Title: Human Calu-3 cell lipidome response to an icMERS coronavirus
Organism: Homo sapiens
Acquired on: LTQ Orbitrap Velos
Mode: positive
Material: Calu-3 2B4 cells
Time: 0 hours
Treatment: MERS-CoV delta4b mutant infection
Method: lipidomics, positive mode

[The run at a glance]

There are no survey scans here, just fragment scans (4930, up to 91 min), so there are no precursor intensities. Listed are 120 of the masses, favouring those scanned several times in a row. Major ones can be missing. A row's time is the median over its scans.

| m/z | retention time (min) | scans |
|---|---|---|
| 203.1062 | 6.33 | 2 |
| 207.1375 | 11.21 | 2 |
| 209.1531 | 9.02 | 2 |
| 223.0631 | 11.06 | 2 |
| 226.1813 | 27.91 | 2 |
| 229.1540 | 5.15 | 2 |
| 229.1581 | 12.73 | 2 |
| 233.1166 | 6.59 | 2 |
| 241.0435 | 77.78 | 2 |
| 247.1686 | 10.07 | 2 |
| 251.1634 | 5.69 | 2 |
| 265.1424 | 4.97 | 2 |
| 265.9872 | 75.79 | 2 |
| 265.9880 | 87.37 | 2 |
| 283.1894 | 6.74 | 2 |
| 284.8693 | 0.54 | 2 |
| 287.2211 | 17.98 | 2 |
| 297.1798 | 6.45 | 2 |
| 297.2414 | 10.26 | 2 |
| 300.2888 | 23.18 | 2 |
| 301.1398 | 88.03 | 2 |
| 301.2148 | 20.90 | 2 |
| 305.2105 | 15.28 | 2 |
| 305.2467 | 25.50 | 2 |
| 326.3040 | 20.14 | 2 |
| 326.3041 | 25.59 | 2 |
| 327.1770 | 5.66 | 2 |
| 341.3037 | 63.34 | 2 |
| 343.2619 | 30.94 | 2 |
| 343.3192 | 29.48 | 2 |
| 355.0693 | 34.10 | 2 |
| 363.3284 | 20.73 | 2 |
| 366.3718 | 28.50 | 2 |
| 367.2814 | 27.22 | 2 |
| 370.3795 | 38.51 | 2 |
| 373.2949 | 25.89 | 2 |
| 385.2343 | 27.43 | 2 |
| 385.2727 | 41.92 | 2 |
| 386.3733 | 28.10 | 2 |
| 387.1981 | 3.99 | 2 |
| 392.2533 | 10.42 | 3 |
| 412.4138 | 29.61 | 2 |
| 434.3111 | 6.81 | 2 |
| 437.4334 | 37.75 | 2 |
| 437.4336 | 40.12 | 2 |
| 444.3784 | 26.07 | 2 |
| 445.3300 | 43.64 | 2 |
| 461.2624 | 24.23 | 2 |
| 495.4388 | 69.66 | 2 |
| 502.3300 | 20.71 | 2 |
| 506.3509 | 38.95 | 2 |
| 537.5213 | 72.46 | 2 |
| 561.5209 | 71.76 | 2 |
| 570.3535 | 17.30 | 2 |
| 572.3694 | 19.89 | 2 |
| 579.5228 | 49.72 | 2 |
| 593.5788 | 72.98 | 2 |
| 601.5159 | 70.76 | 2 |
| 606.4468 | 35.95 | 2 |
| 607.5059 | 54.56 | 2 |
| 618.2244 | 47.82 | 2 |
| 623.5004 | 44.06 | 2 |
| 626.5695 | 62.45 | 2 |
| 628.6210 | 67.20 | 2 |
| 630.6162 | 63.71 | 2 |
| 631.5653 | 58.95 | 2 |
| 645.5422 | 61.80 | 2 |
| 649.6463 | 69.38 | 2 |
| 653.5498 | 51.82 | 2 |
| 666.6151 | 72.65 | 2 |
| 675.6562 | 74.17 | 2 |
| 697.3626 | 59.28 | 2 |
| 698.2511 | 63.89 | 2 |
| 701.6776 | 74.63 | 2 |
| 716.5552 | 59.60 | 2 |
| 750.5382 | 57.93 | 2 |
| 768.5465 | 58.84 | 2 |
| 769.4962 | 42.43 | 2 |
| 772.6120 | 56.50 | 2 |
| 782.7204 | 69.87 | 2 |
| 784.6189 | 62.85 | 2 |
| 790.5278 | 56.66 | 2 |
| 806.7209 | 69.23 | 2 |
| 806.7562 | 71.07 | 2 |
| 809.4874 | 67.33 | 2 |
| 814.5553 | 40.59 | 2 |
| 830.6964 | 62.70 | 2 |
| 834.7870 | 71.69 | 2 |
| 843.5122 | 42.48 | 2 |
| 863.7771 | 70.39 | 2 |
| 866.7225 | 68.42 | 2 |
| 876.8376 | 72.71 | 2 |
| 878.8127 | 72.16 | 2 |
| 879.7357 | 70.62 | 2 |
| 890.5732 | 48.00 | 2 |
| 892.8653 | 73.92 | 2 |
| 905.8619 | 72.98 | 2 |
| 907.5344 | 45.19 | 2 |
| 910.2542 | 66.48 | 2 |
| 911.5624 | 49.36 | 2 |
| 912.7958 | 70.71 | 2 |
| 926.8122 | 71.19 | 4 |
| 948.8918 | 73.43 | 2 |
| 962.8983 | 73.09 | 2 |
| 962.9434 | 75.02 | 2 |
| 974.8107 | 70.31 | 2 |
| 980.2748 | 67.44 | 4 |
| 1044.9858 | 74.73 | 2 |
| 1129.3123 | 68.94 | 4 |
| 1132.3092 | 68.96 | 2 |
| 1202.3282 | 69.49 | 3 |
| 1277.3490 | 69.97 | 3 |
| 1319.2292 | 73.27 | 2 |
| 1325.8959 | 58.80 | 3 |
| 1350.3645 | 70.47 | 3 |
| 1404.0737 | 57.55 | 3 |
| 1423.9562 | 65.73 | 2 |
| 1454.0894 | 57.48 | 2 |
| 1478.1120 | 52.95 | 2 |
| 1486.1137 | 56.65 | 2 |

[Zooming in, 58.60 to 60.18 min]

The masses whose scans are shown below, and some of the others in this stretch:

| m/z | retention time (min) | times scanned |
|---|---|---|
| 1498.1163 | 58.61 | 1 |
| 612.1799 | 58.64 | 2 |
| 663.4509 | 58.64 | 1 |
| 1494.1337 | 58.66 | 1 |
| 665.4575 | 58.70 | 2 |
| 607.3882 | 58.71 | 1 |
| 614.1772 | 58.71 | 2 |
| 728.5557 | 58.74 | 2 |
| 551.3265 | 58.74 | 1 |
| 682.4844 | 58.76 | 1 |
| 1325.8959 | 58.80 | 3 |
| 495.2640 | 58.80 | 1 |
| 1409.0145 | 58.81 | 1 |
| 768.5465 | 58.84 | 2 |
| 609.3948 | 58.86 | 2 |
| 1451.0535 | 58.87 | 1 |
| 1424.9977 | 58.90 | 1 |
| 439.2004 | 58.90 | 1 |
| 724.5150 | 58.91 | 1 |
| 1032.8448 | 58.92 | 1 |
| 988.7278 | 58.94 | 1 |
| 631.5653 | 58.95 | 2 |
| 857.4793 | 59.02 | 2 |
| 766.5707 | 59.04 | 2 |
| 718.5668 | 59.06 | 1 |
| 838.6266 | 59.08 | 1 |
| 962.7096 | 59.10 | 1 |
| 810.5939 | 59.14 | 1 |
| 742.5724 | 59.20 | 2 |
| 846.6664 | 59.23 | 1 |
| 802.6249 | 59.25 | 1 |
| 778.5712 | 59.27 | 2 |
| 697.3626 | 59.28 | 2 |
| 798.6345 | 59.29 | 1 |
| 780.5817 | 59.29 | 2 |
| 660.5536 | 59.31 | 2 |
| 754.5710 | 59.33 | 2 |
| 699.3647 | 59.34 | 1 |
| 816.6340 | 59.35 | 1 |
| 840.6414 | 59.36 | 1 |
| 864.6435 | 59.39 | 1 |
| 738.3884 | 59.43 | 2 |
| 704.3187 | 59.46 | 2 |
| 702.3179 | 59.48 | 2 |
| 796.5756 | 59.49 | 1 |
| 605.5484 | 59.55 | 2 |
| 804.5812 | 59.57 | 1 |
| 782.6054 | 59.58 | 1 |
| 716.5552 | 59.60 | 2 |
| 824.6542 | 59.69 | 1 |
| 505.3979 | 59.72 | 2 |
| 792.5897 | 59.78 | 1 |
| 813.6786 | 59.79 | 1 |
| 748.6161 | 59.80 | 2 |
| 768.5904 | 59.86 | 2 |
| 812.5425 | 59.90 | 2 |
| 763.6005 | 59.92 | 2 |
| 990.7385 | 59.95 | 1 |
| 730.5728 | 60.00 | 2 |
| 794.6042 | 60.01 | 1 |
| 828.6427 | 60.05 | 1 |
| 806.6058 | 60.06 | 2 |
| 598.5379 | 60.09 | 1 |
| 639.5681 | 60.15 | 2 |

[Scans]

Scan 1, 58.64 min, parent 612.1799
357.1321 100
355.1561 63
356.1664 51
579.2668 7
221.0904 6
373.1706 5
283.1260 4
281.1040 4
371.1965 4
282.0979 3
Reads as siloxane background ion. A better scan would help confirm this. (p = 0.93)

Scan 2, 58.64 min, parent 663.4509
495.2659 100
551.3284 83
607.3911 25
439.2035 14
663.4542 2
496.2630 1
Likely Tris(2,4-di-tert-butylphenyl)phosphate, CC(C)(C)c1ccc(OP(=O)(Oc2ccc(C(C)(C)C)cc2C(C)(C)C)Oc2ccc(C(C)(C)C)cc2C(C)(C)C)c(C(C)(C)C)c1 or a close isomer (C42H63O4P, [M+H]+). (p = 0.75). Likely class: Organic phosphoric acids and derivatives.
Candidates for C42H63O4P [M+H]+, with the chance of each:
  Tris(2,4-di-tert-butylphenyl)phosphate, CC(C)(C)c1ccc(OP(=O)(Oc2ccc(C(C)(C)C)cc2C(C)(C)C)Oc2ccc(C(C)(C)C)cc2C(C)(C)C)c(C(C)(C)C)c1: 0.40
  tris(3,5-ditert-butylphenyl) phosphate, CC(C)(C)c1cc(OP(=O)(Oc2cc(C(C)(C)C)cc(C(C)(C)C)c2)Oc2cc(C(C)(C)C)cc(C(C)(C)C)c2)cc(C(C)(C)C)c1: 0.04
  not listed: 0.56
Peak formulas, by exact mass:
  439.2035 C26H32O4P+
  495.2659 C30H40O4P+
  551.3284 C34H48O4P+
  607.3911 C38H56O4P+ loss of C4H8
  663.4542 C42H64O4P+ precursor

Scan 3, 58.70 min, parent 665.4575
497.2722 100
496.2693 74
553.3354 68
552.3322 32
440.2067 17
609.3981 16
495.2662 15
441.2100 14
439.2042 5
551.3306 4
Tentative composition C42H64O4P+. What was isolated is the M+2 isotope of that ion.

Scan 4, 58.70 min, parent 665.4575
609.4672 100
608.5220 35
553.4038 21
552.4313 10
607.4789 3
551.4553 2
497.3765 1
Tentative composition C42H64O4P+. What was isolated is the M+2 isotope of that ion.

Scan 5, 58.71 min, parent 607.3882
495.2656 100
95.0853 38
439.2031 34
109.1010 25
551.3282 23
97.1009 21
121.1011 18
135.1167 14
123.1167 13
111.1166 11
C38H56O4P+; most likely C38H55O4P as [M+H]+. No structure assigned. (p = 0.80).
Candidates for C38H55O4P [M+H]+, with the chance of each:
  CC(C)(C)c1ccc(OP(=O)(Oc2ccc(C(C)(C)C)cc2C(C)(C)C)Oc2ccc(C(C)(C)C)cc2C(C)(C)C)cc1 (in silico): 0.15
  (2-tert-butylphenyl) bis(2,4-ditert-butylphenyl) phosphate, CC(C)(C)c1ccc(OP(=O)(Oc2ccccc2C(C)(C)C)Oc2ccc(C(C)(C)C)cc2C(C)(C)C)c(C(C)(C)C)c1: 0.06
  not listed: 0.79
Peak formulas, by exact mass:
  95.0853 C7H11+
  97.1009 C7H13+
  109.1010 C8H13+
  111.1166 C8H15+
  121.1011 C9H13+
  123.1167 C9H15+
  135.1167 C10H15+
  439.2031 C26H32O4P+
  495.2656 C30H40O4P+
  551.3282 C34H48O4P+ loss of C4H8

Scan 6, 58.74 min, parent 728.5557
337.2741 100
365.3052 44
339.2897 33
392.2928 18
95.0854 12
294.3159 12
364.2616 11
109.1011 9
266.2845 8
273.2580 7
C41H79NO7P+; most likely C41H78NO7P as [M+H]+. No structure assigned. (p = 1.00).
Peak formulas, by exact mass:
  95.0854 C7H11+
  109.1011 C8H13+
  266.2845 C18H36N+
  273.2580 C20H33+
  294.3159 C20H40N+
  337.2741 C21H37O3+
  339.2897 C21H39O3+
  364.2616 C18H39NO4P+
  365.3052 C23H41O3+
  392.2928 C20H43NO4P+

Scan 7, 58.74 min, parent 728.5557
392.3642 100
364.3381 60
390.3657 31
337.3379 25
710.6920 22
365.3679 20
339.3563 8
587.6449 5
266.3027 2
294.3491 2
Tentative composition C41H79NO7P+. A better scan would help confirm this.

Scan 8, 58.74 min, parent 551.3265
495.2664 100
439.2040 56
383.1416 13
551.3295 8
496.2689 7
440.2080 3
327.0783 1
C34H48O4P+; most likely C34H47O4P as [M+H]+. No structure assigned. (p = 0.75).
Candidates for C34H47O4P [M+H]+, with the chance of each:
  bis(2,4-ditert-butylphenyl) phenyl phosphate, CC(C)(C)c1ccc(OP(=O)(Oc2ccccc2)Oc2ccc(C(C)(C)C)cc2C(C)(C)C)c(C(C)(C)C)c1: 0.28
  CC(C)(C)c1ccc(OP(=O)(Oc2ccc(C(C)(C)C)cc2)Oc2ccc(C(C)(C)C)cc2C(C)(C)C)cc1 (in silico): 0.03
  not listed: 0.69
Peak formulas, by exact mass:
  383.1416 C22H24O4P+
  439.2040 C26H32O4P+
  495.2664 C30H40O4P+ loss of C4H8
  551.3295 C34H48O4P+ precursor

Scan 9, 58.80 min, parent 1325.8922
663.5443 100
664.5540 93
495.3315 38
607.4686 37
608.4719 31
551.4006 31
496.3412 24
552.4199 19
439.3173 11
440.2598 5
Tentative composition C84H127O8P2+. Another ion of the same compound would help confirm this. Some main peaks are unassigned, so the spectrum may be mixed.

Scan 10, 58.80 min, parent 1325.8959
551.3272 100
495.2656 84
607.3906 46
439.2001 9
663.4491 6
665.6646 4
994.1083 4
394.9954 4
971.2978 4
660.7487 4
The ion is C84H127O8P2+. Another ion of the same compound would help confirm this. Some main peaks are unassigned, so the spectrum may be mixed.

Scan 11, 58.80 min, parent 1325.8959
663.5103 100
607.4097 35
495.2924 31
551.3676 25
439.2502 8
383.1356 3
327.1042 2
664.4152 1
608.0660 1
The ion is C84H127O8P2+. Another ion of the same compound would help confirm this. Some main peaks are unassigned, so the spectrum may be mixed.

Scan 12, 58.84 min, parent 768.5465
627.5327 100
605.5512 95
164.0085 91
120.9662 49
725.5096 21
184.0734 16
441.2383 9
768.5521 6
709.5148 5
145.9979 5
The ion is C41H80NNaO8P+. (p = 0.97). Likely class: Glycerophospholipids.
Peak formulas, by exact mass:
  145.9979 C2H6NNaO3P+
  164.0085 C2H8NNaO4P+
  441.2383 C21H39NaO6P+
  605.5512 C39H73O4+
  627.5327 C39H72NaO4+
  725.5096 C39H75NaO8P+ loss of C2H5N
  768.5521 C41H80NNaO8P+ precursor

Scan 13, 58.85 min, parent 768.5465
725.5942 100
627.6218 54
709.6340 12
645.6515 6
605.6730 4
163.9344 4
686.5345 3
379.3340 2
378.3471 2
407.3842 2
The ion is C41H80NNaO8P+. A better scan would help confirm this. Some main peaks are unassigned, so the spectrum may be mixed.

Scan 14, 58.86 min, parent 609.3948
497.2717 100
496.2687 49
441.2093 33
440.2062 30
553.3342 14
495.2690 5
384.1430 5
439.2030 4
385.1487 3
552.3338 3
Tentative composition C38H56O4P+. What was isolated is the M+2 isotope of that ion.

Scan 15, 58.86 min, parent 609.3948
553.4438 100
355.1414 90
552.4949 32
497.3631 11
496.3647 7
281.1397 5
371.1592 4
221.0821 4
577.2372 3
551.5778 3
Tentative composition C38H56O4P+. What was isolated is the M+2 isotope of that ion.

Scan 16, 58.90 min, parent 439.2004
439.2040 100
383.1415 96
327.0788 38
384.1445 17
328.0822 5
C26H32O4P+; most likely C26H31O4P as [M+H]+. No structure assigned. (p = 0.78).
Peak formulas, by exact mass:
  327.0788 C18H16O4P+
  383.1415 C22H24O4P+ loss of C4H8
  439.2040 C26H32O4P+ precursor

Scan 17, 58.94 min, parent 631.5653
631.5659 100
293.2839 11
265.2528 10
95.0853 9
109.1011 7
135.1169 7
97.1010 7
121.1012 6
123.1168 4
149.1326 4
Tentative composition C41H75O4+.
Peak formulas, by exact mass:
  95.0853 C7H11+
  97.1010 C7H13+
  109.1011 C8H13+
  121.1012 C9H13+
  123.1168 C9H15+
  135.1169 C10H15+
  149.1326 C11H17+
  265.2528 C18H33O+
  293.2839 C20H37O+
  631.5659 C41H75O4+ precursor

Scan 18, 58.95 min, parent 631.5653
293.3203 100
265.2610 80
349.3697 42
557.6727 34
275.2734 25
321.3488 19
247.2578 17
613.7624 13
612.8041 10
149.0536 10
The ion is C41H75O4+. A better scan would help confirm this.

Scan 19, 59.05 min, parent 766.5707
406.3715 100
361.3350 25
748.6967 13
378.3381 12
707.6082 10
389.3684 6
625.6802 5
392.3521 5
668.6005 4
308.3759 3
Tentative composition C44H81NO7P+. A better scan would help confirm this. (p = 0.77).
Peak formulas, by exact mass:
  361.3350 C24H43NO+•
  378.3381 C24H44NO2+
  392.3521 C25H46NO2+
  668.6005 C44H78NO3+ loss of H3PO4

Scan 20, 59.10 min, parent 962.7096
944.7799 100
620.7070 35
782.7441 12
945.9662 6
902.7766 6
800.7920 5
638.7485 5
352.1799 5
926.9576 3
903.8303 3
Tentative composition C52H100NO14+. Some main peaks are unassigned, so the spectrum may be mixed.

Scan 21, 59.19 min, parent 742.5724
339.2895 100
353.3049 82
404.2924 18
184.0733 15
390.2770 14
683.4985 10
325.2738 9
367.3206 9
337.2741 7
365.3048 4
Tentative composition C42H81NO7P+.
Peak formulas, by exact mass:
  184.0733 C5H15NO4P+
  325.2738 C20H37O3+
  337.2741 C21H37O3+
  339.2895 C21H39O3+
  353.3049 C22H41O3+
  365.3048 C23H41O3+
  367.3206 C23H43O3+
  390.2770 C20H41NO4P+
  404.2924 C21H43NO4P+
  683.4985 C39H72O7P+ loss of C3H9N

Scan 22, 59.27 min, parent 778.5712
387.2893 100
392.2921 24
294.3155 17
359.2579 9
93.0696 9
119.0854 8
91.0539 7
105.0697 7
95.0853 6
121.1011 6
The ion is C45H81NO7P+. (p = 1.00).
Peak formulas, by exact mass:
  91.0539 C7H7+
  93.0696 C7H9+
  95.0853 C7H11+
  105.0697 C8H9+
  119.0854 C9H11+
  121.1011 C9H13+
  294.3155 C20H40N+
  359.2579 C23H35O3+
  387.2893 C25H39O3+
  392.2921 C20H43NO4P+

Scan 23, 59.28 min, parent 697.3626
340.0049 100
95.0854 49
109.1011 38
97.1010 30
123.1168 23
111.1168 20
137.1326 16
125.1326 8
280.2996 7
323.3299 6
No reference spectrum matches. Formula: undetermined. Fragments with one fitting formula: 137.1326 C10H17+, 125.1326 C9H17+, 123.1168 C9H15+, 111.1168 C8H15+, 109.1011 C8H13+, 97.1010 C7H13+, 95.0854 C7H11+.

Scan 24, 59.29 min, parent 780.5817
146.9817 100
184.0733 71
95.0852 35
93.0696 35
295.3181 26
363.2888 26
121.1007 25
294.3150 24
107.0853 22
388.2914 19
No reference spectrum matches. Formula: undetermined. Fragments with one fitting formula: 121.1007 C9H13+, 107.0853 C8H11+, 95.0852 C7H11+, 93.0696 C7H9+.

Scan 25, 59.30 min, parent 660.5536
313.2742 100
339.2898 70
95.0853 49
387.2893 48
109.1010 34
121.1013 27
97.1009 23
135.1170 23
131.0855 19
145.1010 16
The ion is C41H74NO5+. (p = 1.00).
Peak formulas, by exact mass:
  95.0853 C7H11+
  97.1009 C7H13+
  109.1010 C8H13+
  121.1013 C9H13+
  131.0855 C10H11+
  135.1170 C10H15+
  145.1010 C11H13+
  313.2742 C19H37O3+
  339.2898 C21H39O3+
  387.2893 C25H39O3+

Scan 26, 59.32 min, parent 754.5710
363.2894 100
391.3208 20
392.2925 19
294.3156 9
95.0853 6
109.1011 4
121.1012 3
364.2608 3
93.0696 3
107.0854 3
The ion is C43H81NO7P+. (p = 1.00).
Peak formulas, by exact mass:
  95.0853 C7H11+
  294.3156 C20H40N+
  363.2894 C23H39O3+
  391.3208 C25H43O3+
  392.2925 C20H43NO4P+

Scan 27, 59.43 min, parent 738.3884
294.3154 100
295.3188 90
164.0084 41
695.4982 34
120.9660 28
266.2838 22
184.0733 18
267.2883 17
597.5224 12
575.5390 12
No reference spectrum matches. Formula: undetermined.

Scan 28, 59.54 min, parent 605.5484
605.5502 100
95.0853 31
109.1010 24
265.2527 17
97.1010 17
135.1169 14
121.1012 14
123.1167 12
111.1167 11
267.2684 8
C39H73O4+; most likely C39H74O5 as [M+H-H2O]+. No structure assigned. (p = 0.95).
Peak formulas, by exact mass:
  95.0853 C7H11+
  97.1010 C7H13+
  109.1010 C8H13+
  111.1167 C8H15+
  121.1012 C9H13+
  123.1167 C9H15+
  135.1169 C10H15+
  265.2527 C18H33O+
  267.2684 C18H35O+
  605.5502 C39H73O4+ precursor

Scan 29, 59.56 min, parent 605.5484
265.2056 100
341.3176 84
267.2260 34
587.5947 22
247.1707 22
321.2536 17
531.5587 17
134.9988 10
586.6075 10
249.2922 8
The ion is C39H73O4+. A better scan would help confirm this. Some main peaks are unassigned, so the spectrum may be mixed.

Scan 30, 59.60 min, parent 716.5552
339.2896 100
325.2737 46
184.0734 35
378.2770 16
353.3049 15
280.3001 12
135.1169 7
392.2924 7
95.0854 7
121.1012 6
C40H79NO7P+; most likely C40H78NO7P as [M+H]+. No structure assigned. (p = 0.98).
Peak formulas, by exact mass:
  95.0854 C7H11+
  121.1012 C9H13+
  135.1169 C10H15+
  184.0734 C5H15NO4P+
  280.3001 C19H38N+
  325.2737 C20H37O3+
  339.2896 C21H39O3+
  353.3049 C22H41O3+
  378.2770 C19H41NO4P+
  392.2924 C20H43NO4P+

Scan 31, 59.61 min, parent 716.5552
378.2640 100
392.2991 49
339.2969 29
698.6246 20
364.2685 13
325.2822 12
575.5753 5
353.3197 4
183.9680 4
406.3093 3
Tentative composition C40H79NO7P+.

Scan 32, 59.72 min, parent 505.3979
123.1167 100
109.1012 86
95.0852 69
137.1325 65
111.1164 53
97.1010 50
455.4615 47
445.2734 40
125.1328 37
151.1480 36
Tentative composition C30H53N2O4+. A better scan would help confirm this. (p = 0.67).
Peak formulas, by exact mass:
  95.0852 C7H11+
  97.1010 C7H13+
  109.1012 C8H13+
  111.1164 C8H15+
  123.1167 C9H15+
  125.1328 C9H17+
  137.1325 C10H17+
  151.1480 C11H19+

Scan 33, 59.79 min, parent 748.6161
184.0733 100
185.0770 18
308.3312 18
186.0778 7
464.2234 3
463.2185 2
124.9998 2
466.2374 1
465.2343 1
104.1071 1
Level 3: PC O-34:0 | C42H86NO7P | [M+H]+. Sum composition; the individual chains are not resolved.
Peak formulas, by exact mass:
  184.0733 C5H15NO4P+
  308.3312 C21H42N+

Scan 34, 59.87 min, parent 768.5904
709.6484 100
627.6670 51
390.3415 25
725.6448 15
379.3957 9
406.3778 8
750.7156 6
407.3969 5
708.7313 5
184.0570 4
Tentative composition C44H83NO7P+. A better scan would help confirm this. Some main peaks are unassigned, so the spectrum may be mixed.

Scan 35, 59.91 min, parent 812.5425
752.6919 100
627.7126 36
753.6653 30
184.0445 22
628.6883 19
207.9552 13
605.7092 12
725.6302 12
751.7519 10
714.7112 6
Tentative composition C44H79NO10P+. A better scan would help confirm this. Some main peaks are unassigned, so the spectrum may be mixed.

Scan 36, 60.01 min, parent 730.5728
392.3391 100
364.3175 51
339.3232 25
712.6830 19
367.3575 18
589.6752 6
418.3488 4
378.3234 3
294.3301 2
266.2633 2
The ion is C41H81NO7P+. A better scan would help confirm this.

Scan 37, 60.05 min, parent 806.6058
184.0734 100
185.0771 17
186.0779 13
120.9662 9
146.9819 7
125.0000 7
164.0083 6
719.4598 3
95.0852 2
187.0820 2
Tentative composition C47H85NO7P+. A better scan would help confirm this. (p = 0.88).
Peak formulas, by exact mass:
  125.0000 C2H6O4P+
  184.0734 C5H15NO4P+

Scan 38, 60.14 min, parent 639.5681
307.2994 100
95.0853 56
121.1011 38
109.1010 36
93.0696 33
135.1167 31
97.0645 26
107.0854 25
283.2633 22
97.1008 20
Tentative composition C43H75O3+.
Peak formulas, by exact mass:
  93.0696 C7H9+
  95.0853 C7H11+
  97.0645 C6H9O+
  97.1008 C7H13+
  107.0854 C8H11+
  109.1010 C8H13+
  121.1011 C9H13+
  135.1167 C10H15+
  283.2633 C18H35O2+
  307.2994 C21H39O+

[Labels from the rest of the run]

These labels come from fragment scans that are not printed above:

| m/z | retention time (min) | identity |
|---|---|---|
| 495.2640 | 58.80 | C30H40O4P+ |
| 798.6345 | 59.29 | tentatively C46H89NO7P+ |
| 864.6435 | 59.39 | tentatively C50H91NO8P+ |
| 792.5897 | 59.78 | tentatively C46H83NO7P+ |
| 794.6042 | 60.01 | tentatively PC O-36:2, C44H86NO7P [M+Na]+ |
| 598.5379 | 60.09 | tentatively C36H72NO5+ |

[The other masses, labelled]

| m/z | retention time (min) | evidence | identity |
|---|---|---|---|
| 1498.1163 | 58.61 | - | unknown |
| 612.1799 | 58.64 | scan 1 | probably a siloxane background ion |
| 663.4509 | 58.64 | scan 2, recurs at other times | likely Tris(2,4-di-tert-butylphenyl)phosphate or an isomer, C42H63O4P [M+H]+, usually a lab contaminant (perhaps background, or a peak's tail) |
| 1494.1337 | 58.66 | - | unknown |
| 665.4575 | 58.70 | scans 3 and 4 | perhaps an isotope peak of C42H64O4P+ |
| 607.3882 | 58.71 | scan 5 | probably C38H55O4P [M+H]+ |
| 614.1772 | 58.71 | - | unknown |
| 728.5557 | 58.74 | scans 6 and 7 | probably C41H78NO7P [M+H]+ |
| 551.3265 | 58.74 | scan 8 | probably C34H47O4P [M+H]+ |
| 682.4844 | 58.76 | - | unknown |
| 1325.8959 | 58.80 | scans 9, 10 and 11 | tentatively C84H127O8P2+ (the spectrum may be mixed) |
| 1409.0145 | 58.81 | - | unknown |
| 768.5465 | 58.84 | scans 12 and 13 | C41H80NNaO8P+ |
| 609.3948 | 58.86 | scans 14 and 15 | perhaps an isotope peak of C38H56O4P+ |
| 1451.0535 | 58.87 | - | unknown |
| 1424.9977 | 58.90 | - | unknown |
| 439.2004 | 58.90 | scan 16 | probably C26H31O4P [M+H]+ |
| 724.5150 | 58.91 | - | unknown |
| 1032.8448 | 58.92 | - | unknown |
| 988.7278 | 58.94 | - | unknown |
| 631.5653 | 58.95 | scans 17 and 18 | tentatively C41H75O4+ |
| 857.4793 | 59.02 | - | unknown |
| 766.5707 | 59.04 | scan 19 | tentatively C44H81NO7P+ |
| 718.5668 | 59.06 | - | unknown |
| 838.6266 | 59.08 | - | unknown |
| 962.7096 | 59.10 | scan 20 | tentatively C52H100NO14+ (the spectrum may be mixed) |
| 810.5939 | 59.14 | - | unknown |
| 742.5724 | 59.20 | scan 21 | tentatively C42H81NO7P+ |
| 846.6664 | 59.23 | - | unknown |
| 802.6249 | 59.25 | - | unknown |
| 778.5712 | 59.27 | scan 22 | C45H81NO7P+ |
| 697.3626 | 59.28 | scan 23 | unknown |
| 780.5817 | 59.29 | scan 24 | unknown |
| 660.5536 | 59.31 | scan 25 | C41H74NO5+ |
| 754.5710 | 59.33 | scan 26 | C43H81NO7P+ |
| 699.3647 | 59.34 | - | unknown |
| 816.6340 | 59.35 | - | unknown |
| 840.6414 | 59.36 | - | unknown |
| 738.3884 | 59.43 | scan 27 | unknown |
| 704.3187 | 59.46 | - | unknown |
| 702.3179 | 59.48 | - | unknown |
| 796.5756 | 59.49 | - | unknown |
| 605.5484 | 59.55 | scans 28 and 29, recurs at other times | probably C39H74O5 [M+H-H2O]+ (perhaps background, or a peak's tail) |
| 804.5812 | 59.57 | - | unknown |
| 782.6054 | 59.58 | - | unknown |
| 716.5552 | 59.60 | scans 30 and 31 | probably C40H78NO7P [M+H]+ |
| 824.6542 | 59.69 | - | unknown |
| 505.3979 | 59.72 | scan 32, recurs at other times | tentatively C30H53N2O4+ (perhaps background, or a peak's tail) |
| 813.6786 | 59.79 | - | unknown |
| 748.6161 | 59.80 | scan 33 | PC O-34:0, C42H86NO7P [M+H]+ |
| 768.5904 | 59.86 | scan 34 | tentatively C44H83NO7P+ (the spectrum may be mixed) |
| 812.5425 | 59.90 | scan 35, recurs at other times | tentatively C44H79NO10P+ (the spectrum may be mixed) (perhaps background, or a peak's tail) |
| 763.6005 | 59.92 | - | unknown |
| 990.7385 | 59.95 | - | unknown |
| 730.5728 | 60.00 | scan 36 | probably C41H81NO7P+ |
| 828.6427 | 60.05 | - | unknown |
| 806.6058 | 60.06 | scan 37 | tentatively C47H85NO7P+ |
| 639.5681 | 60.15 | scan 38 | tentatively C43H75O3+ |